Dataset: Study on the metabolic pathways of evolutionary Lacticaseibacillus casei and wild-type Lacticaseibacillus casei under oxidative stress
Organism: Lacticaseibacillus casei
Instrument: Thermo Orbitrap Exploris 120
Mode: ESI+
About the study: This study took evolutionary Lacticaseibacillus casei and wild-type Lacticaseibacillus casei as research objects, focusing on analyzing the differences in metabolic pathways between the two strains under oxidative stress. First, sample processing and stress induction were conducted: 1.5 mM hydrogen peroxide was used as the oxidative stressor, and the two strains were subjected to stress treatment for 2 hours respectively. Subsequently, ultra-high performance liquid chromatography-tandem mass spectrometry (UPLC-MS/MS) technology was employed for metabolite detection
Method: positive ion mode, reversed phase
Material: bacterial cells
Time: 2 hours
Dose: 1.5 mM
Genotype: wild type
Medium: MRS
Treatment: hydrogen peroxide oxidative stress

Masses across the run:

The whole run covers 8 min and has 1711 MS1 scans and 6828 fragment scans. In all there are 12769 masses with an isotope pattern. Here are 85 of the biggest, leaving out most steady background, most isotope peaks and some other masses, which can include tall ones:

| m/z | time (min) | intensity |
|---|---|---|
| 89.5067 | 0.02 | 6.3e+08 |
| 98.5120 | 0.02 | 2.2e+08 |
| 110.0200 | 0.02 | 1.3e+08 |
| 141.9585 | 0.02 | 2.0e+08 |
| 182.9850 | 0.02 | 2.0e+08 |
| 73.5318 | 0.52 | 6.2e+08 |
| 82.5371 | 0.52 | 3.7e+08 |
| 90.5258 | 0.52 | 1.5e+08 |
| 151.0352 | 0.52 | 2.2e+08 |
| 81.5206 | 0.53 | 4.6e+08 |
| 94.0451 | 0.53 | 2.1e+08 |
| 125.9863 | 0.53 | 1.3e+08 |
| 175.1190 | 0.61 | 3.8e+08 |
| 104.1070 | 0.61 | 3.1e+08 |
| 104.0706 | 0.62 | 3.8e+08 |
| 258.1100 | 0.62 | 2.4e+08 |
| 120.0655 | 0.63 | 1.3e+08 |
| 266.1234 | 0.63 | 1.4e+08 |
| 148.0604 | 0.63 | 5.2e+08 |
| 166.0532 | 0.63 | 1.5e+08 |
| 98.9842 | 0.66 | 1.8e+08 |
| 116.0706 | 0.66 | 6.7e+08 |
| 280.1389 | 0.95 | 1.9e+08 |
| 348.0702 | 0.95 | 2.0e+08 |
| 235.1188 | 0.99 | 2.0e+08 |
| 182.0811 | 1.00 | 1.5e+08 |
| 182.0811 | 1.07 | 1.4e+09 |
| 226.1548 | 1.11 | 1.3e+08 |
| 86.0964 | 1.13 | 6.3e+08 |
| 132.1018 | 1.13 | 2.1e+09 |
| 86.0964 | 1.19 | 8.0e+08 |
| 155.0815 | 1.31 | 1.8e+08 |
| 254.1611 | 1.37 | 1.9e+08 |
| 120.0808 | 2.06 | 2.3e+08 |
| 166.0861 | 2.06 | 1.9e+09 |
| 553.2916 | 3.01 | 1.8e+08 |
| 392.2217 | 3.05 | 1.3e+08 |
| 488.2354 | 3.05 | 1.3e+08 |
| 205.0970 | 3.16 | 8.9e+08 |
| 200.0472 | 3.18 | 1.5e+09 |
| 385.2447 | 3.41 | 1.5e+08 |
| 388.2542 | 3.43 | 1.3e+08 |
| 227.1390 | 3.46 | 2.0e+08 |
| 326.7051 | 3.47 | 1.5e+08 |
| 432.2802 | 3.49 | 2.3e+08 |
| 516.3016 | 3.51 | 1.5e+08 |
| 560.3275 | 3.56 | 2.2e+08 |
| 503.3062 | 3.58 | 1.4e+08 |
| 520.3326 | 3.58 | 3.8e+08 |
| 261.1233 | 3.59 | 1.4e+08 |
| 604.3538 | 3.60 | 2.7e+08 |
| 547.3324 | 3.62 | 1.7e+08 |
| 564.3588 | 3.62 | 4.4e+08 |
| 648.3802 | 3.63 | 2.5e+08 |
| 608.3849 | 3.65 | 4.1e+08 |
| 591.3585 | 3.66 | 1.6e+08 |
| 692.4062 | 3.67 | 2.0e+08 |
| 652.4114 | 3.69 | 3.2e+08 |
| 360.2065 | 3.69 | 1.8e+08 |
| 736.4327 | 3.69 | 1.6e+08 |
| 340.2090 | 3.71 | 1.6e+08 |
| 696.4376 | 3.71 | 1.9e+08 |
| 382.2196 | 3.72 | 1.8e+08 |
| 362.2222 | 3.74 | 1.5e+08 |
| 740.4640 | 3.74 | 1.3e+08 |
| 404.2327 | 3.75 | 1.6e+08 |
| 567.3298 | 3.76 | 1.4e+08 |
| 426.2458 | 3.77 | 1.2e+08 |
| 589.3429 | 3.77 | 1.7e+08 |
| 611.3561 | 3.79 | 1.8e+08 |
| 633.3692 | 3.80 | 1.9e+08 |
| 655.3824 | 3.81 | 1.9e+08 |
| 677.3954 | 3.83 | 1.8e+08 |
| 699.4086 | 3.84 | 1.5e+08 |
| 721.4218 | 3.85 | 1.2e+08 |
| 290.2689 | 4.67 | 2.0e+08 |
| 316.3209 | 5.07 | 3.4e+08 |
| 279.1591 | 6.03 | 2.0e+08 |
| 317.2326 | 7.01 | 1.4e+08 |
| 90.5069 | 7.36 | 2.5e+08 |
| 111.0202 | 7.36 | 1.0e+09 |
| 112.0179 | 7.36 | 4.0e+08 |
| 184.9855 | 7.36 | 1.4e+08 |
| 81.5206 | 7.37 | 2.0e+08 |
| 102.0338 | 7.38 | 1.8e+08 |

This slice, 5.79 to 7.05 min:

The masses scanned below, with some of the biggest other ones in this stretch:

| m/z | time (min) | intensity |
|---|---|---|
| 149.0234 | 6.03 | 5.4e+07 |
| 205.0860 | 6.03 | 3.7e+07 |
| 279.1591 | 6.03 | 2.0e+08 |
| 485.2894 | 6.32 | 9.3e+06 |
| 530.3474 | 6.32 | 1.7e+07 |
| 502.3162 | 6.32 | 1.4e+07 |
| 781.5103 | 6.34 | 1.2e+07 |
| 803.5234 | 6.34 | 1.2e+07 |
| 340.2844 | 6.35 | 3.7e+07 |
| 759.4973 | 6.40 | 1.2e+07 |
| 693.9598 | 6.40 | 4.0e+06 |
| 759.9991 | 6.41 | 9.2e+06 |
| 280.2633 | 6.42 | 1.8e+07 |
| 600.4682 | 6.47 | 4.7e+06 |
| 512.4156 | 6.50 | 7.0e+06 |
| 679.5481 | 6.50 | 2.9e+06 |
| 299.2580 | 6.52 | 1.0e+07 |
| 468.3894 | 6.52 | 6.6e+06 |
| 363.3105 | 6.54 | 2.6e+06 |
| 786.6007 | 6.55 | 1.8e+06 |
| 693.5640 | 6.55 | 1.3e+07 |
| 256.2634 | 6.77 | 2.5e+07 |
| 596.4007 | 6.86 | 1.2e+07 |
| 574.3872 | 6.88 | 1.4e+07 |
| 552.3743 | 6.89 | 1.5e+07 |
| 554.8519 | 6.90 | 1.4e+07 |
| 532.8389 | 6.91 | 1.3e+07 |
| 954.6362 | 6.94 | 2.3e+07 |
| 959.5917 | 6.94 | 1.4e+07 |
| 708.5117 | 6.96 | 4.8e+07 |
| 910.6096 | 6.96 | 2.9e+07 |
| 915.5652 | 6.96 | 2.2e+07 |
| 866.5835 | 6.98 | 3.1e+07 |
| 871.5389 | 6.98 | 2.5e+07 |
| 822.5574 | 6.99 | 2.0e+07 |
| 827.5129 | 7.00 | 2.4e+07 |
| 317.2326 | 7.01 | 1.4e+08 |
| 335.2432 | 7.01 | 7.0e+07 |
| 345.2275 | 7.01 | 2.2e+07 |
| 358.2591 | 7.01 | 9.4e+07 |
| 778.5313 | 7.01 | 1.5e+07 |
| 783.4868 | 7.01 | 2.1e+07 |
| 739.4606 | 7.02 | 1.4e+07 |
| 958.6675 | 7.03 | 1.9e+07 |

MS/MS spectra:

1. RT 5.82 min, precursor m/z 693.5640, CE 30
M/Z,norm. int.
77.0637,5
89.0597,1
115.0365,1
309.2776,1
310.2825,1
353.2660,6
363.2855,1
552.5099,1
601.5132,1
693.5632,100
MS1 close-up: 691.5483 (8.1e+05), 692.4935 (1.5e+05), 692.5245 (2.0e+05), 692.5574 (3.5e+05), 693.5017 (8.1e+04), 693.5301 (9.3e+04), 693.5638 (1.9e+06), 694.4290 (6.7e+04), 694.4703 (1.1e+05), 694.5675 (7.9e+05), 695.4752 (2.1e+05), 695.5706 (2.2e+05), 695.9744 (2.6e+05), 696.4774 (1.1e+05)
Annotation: Best ion formula, uncertain: C40H78NaO7+. (p = 0.76).
Peaks: 693.5632 precursor | 353.2660 C19H38NaO4+ | 115.0365 C3H8NaO3+

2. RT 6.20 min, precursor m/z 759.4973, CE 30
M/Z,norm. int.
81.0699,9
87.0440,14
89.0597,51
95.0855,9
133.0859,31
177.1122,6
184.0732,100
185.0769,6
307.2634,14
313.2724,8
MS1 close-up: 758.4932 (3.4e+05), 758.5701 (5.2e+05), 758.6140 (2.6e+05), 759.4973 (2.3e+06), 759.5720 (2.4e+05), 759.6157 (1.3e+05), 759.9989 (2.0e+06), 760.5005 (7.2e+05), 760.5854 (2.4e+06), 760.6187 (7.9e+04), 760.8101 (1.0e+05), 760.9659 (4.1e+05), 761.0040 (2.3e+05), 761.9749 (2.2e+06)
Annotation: By mass alone: 133.0859 C6H13O3+, 95.0855 C7H11+, 89.0597 C4H9O2+, 87.0440 C4H7O2+, 81.0699 C6H9+. Commonly read as 133.0859 (polyethylene glycol unit), 89.0597 (polyethylene glycol unit), though other structures fit.

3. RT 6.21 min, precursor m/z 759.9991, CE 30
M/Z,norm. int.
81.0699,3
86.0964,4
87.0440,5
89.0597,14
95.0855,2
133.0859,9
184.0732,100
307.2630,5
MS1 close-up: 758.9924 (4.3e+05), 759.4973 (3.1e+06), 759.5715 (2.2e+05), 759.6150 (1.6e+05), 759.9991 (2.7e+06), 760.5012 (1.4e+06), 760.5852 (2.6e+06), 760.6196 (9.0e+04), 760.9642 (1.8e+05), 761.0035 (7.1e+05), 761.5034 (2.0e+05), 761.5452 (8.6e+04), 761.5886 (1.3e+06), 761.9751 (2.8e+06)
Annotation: By mass alone: 133.0859 C6H13O3+, 89.0597 C4H9O2+. The spectrum may be mixed.

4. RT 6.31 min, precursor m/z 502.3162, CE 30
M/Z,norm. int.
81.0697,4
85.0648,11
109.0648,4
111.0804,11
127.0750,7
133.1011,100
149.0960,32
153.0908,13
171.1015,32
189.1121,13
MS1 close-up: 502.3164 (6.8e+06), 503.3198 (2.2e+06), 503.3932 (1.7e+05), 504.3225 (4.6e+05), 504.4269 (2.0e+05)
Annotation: [M+NH4]+ of C29H40O6; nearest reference CCCc1ccc(C2OC(C(O)CO)C3OC(c4ccc(CCC)cc4)OC(CCC)C3O2)cc1, or a close isomer. (Benzenoids / Benzene and substituted derivatives).
Peaks: 189.1121 C9H17O4+ | 171.1015 C9H15O3+ | 153.0908 C9H13O2+ | 149.0960 C10H13O+ | 133.1011 C10H13+ | 109.0648 C7H9O+ | 85.0648 C5H9O+

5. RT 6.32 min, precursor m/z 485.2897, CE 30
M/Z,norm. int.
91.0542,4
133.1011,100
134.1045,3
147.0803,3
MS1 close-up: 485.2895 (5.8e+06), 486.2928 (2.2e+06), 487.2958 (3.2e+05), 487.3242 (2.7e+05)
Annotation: Comes out with scan 4, and the two masses fit one molecule, C29H40O6, as [M+NH4]+ there and [M+H]+ here. C29H40O6, [M+H]+: CCCc1ccc(C2OC(C(O)CO)C3OC(c4ccc(CCC)cc4)OC(CCC)C3O2)cc1 or an isomer (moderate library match). Class: Benzene and substituted derivatives.
Peaks: 147.0803 C10H11O+ | 133.1011 C10H13+ | 91.0542 C7H7+

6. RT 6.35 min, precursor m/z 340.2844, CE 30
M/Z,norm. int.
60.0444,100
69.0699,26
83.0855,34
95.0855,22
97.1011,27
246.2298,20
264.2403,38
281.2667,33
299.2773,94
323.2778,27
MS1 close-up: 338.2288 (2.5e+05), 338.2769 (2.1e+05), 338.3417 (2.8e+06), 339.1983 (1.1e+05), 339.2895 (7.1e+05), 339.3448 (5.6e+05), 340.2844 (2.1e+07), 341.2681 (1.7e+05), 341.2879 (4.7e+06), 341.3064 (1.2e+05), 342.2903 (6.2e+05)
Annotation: Likely formula C20H37NO3 ([M+H]+, ion C20H38NO3+). (p = 0.78).
Peaks: 97.1011 C7H13+ | 95.0855 C7H11+ | 83.0855 C6H11+ | 69.0699 C5H9+ | 60.0444 C2H6NO+

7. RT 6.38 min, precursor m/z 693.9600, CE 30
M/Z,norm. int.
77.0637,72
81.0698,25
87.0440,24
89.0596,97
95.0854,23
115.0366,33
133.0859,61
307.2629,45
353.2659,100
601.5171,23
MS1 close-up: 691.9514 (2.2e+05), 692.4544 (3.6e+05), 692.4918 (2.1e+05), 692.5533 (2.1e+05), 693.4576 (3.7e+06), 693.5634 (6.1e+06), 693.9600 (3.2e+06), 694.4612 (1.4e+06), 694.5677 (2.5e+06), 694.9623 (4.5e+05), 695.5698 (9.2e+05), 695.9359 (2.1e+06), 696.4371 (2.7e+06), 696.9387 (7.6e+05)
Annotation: By mass alone: 133.0859 C6H13O3+, 95.0854 C7H11+, 89.0596 C4H9O2+, 87.0440 C4H7O2+, 81.0698 C6H9+. Commonly read as 133.0859 (polyethylene glycol unit), 89.0596 (polyethylene glycol unit), though other structures fit. The spectrum may be mixed.

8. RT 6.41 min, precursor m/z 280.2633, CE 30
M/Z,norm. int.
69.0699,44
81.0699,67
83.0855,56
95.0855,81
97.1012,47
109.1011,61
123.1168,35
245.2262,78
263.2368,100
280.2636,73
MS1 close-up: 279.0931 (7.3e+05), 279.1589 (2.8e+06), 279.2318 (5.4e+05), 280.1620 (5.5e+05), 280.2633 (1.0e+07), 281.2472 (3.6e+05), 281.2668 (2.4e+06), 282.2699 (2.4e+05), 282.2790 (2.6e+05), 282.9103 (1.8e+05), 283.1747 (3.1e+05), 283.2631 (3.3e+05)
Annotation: A weak lead: FA 18:2 amide, C18H33NO, [M+H]+. (p = 0.54).
Peaks: 280.2636 precursor | 263.2368 C18H31O+ (loss of NH3) | 245.2262 C18H29+ (loss of H2O + NH3) | 123.1168 C9H15+ (loss of C9H19NO) | 109.1011 C8H13+ (loss of C10H21NO) | 97.1012 C7H13+ (loss of C11H21NO) | 95.0855 C7H11+ (loss of C11H23NO) | 83.0855 C6H11+ (loss of C12H23NO) | 81.0699 C6H9+ (loss of C12H25NO) | 69.0699 C5H9+

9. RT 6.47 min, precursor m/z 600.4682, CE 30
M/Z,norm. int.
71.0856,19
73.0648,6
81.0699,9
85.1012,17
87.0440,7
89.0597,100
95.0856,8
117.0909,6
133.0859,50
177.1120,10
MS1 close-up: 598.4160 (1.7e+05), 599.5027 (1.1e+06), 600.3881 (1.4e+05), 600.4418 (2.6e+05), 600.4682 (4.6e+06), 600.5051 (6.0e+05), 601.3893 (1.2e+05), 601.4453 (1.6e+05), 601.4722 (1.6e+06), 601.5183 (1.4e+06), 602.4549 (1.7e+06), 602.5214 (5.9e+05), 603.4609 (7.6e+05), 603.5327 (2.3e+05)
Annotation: C30H62O10, [M+NH4]+: Polidocanol or an isomer (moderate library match). CCCCCCCCCCCCOCCOCCOCCOCCOCCOCCOCCOCCOCCO Chain isomers are possible. (Organic oxygen compounds / Organooxygen compounds).
Peaks: 177.1120 C8H17O4+ | 133.0859 C6H13O3+ | 117.0909 C6H13O2+ | 89.0597 C4H9O2+ | 87.0440 C4H7O2+ | 85.1012 C6H13+ | 73.0648 C4H9O+ | 71.0856 C5H11+

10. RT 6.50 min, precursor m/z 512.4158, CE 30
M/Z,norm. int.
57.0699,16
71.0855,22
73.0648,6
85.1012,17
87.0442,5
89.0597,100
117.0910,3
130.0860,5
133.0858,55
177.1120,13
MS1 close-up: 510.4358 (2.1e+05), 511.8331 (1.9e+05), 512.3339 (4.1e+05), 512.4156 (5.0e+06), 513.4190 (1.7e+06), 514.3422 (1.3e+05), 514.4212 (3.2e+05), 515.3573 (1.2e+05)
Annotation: Composition C26H58NO8+; not identified further. (p = 1.00). Class: Organooxygen compounds.
Peaks: 177.1120 C8H17O4+ | 133.0858 C6H13O3+ | 89.0597 C4H9O2+ | 87.0442 C4H7O2+ | 85.1012 C6H13+ | 73.0648 C4H9O+ | 71.0855 C5H11+ | 57.0699 C4H9+

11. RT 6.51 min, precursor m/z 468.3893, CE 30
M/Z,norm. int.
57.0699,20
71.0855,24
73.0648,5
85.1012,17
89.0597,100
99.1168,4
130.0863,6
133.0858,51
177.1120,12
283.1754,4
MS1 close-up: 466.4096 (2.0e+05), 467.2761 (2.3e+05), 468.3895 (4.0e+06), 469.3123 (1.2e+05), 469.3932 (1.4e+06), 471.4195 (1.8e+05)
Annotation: Likely formula C24H50O7 ([M+NH4]+, ion C24H54NO7+). (p = 0.99). Class: Organooxygen compounds.
Peaks: 283.1754 C12H27O7+ (loss of C12H27N) | 85.1012 C6H13+ | 73.0648 C4H9O+ | 71.0855 C5H11+ | 57.0699 C4H9+
Possible structures for C24H50O7 [M+NH4]+ (probability): Hexaethylene glycol monododecyl ether, CCCCCCCCCCCCOCCOCCOCCOCCOCCOCCO: 0.56 | none of these: 0.44

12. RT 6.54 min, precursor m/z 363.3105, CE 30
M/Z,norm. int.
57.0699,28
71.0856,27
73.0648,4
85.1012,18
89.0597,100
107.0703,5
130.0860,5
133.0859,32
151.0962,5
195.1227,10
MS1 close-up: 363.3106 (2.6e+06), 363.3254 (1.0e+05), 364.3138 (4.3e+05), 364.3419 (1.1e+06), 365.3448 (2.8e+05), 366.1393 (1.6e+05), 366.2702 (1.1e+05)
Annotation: [M+H]+ of 3,6,9,12-Tetraoxatetracosan-1-ol (C20H42O5); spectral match. CCCCCCCCCCCCOCCOCCOCCOCCO Chain, branch and double-bond positions are not determined.
Peaks: 195.1227 C8H19O5+ (loss of C12H24) | 151.0962 C6H15O4+ | 107.0703 C4H11O3+ | 85.1012 C6H13+ | 73.0648 C4H9O+ | 71.0856 C5H11+ | 57.0699 C4H9+

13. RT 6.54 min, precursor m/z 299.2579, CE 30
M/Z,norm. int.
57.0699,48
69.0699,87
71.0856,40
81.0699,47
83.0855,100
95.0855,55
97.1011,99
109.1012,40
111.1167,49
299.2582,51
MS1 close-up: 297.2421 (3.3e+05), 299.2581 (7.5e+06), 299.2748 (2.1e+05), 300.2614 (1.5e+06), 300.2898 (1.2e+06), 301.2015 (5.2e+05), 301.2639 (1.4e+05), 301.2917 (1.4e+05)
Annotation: Composition C18H35O3+; not identified further. (p = 1.00).
Peaks: 299.2582 precursor | 111.1167 C8H15+ (loss of C10H20O3) | 109.1012 C8H13+ (loss of C10H22O3) | 97.1011 C7H13+ | 95.0855 C7H11+ | 83.0855 C6H11+ | 81.0699 C6H9+ | 71.0856 C5H11+ | 69.0699 C5H9+ | 57.0699 C4H9+

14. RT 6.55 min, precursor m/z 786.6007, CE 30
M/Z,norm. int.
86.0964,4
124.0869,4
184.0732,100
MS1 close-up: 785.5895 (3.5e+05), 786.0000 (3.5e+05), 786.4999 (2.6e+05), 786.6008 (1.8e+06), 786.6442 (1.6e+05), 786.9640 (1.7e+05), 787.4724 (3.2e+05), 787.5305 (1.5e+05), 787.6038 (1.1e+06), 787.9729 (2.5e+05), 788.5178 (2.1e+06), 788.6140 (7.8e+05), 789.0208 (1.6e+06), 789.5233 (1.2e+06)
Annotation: Lipid: PC 36:2 (C44H84NO8P, [M+H]+).
Peaks: 184.0732 C5H15NO4P+

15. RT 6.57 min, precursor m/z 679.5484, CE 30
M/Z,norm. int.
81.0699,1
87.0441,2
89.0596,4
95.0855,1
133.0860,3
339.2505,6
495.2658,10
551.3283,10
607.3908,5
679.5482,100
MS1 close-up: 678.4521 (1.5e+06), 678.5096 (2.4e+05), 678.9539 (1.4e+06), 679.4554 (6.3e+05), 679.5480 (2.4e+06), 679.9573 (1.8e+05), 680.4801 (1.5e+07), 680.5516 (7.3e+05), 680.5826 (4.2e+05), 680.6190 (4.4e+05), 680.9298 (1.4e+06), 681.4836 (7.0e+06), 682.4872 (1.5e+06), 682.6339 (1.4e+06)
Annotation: By mass alone: 133.0860 C6H13O3+, 95.0855 C7H11+, 89.0596 C4H9O2+, 87.0441 C4H7O2+, 81.0699 C6H9+. Commonly read as 133.0860 (polyethylene glycol unit), 89.0596 (polyethylene glycol unit), though other structures fit.

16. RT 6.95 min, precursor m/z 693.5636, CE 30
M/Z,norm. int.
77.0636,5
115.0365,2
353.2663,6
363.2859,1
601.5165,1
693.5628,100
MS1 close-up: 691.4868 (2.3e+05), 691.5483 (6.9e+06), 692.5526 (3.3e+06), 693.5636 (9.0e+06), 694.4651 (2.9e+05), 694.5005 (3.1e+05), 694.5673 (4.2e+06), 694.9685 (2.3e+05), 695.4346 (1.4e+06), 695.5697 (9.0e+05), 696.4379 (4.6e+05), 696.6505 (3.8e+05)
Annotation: Best ion formula, uncertain: C40H78NaO7+. (p = 0.60).
Peaks: 693.5628 precursor | 601.5165 C37H70NaO4+ (loss of C3H8O3) | 363.2859 C21H40NaO3+ | 353.2663 C19H38NaO4+ | 115.0365 C3H8NaO3+

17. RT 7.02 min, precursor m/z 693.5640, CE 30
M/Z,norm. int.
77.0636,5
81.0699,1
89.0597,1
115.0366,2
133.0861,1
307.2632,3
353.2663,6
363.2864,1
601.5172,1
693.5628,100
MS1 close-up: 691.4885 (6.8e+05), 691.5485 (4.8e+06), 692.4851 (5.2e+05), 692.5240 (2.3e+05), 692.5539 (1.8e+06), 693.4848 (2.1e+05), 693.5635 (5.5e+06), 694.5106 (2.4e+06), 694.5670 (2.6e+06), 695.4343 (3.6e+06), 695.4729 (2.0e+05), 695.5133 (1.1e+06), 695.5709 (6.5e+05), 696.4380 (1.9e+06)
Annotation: Best ion formula, uncertain: C40H78NaO7+. (p = 0.82).
Peaks: 693.5628 precursor | 363.2864 C21H40NaO3+ | 353.2663 C19H38NaO4+ | 307.2632 C20H35O2+ | 115.0366 C3H8NaO3+ | 81.0699 C6H9+

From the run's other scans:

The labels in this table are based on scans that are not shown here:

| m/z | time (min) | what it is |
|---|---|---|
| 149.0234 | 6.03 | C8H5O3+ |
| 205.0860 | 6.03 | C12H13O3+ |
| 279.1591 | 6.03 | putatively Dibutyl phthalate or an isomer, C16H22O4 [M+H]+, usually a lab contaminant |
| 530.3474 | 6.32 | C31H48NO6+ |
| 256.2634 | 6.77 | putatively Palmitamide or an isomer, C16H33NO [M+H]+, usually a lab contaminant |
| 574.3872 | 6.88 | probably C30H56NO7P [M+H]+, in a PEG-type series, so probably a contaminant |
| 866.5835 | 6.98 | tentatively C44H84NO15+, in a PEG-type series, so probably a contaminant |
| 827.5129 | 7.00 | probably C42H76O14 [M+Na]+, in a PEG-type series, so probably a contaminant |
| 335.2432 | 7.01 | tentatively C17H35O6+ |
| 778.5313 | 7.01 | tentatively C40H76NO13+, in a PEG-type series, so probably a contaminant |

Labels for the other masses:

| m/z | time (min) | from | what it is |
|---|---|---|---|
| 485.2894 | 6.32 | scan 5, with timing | probably [M+H]+ of the molecule that gives 502.3162 (C29H40O6) |
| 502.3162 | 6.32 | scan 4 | tentatively CCCc1ccc(C2OC(C(O)CO)C3OC(c4ccc(CCC)cc4)OC(CCC)C3O2)cc1 or an isomer, C29H40O6 [M+NH4]+ |
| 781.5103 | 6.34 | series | probably a PEG-type polymer or detergent, in a series 44.026 Da apart in neutral mass |
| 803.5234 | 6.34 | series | probably a PEG-type polymer or detergent, in a series 44.026 Da apart in neutral mass |
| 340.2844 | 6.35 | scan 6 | probably C20H37NO3 [M+H]+ |
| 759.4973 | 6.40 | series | probably a PEG-type polymer or detergent, in a series 44.026 Da apart in neutral mass |
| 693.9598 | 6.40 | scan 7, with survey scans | probably an isotope peak of 693.4576 |
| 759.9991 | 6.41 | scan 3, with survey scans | probably an isotope peak of 759.4973 |
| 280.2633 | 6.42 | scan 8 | tentatively FA 18:2 amide, C18H33NO [M+H]+ |
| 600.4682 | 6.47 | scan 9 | tentatively Polidocanol or an isomer, C30H62O10 [M+NH4]+, usually a lab contaminant |
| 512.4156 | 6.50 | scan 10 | C26H58NO8+ |
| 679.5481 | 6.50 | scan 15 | no label |
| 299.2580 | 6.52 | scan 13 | C18H35O3+ |
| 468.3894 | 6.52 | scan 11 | probably C24H50O7 [M+NH4]+ |
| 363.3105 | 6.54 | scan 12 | putatively 3,6,9,12-Tetraoxatetracosan-1-ol or an isomer, C20H42O5 [M+H]+, usually a lab contaminant |
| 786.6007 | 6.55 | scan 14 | PC 36:2, C44H84NO8P [M+H]+ |
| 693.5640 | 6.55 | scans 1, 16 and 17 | tentatively C40H78NaO7+ |
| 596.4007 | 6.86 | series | probably a PEG-type polymer or detergent, in a series 44.026 Da apart in neutral mass |
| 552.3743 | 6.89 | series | probably a PEG-type polymer or detergent, in a series 44.026 Da apart in neutral mass |
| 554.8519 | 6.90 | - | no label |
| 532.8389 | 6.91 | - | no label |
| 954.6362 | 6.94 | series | probably a PEG-type polymer or detergent, in a series 44.026 Da apart in neutral mass |
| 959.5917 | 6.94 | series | probably a PEG-type polymer or detergent, in a series 44.026 Da apart in neutral mass |
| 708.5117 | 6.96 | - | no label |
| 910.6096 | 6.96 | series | probably a PEG-type polymer or detergent, in a series 44.026 Da apart in neutral mass |
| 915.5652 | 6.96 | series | probably a PEG-type polymer or detergent, in a series 44.026 Da apart in neutral mass |
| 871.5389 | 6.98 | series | probably a PEG-type polymer or detergent, in a series 44.026 Da apart in neutral mass |
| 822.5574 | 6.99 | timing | probably [M+NH4]+ of the molecule that gives 827.5129 (C42H76O14), in a PEG-type series, so probably a contaminant |
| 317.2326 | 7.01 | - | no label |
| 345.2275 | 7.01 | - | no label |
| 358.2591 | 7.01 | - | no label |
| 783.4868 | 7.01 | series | probably a PEG-type polymer or detergent, in a series 44.026 Da apart in neutral mass |
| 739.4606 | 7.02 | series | probably a PEG-type polymer or detergent, in a series 44.026 Da apart in neutral mass |
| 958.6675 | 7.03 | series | probably a PEG-type polymer or detergent, in a series 44.026 Da apart in neutral mass |

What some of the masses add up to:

- At 6.32 min, 2 masses probably come from one molecule, tentatively CCCc1ccc(C2OC(C(O)CO)C3OC(c4ccc(CCC)cc4)OC(CCC)C3O2)cc1 or an isomer (C29H40O6): 502.3162 [M+NH4]+ and 485.2894 [M+H]+.
- At 7.00 min, 2 masses probably come from one molecule, C42H76O14, in a PEG-type series, so probably a contaminant: 827.5129 [M+Na]+ and 822.5574 [M+NH4]+.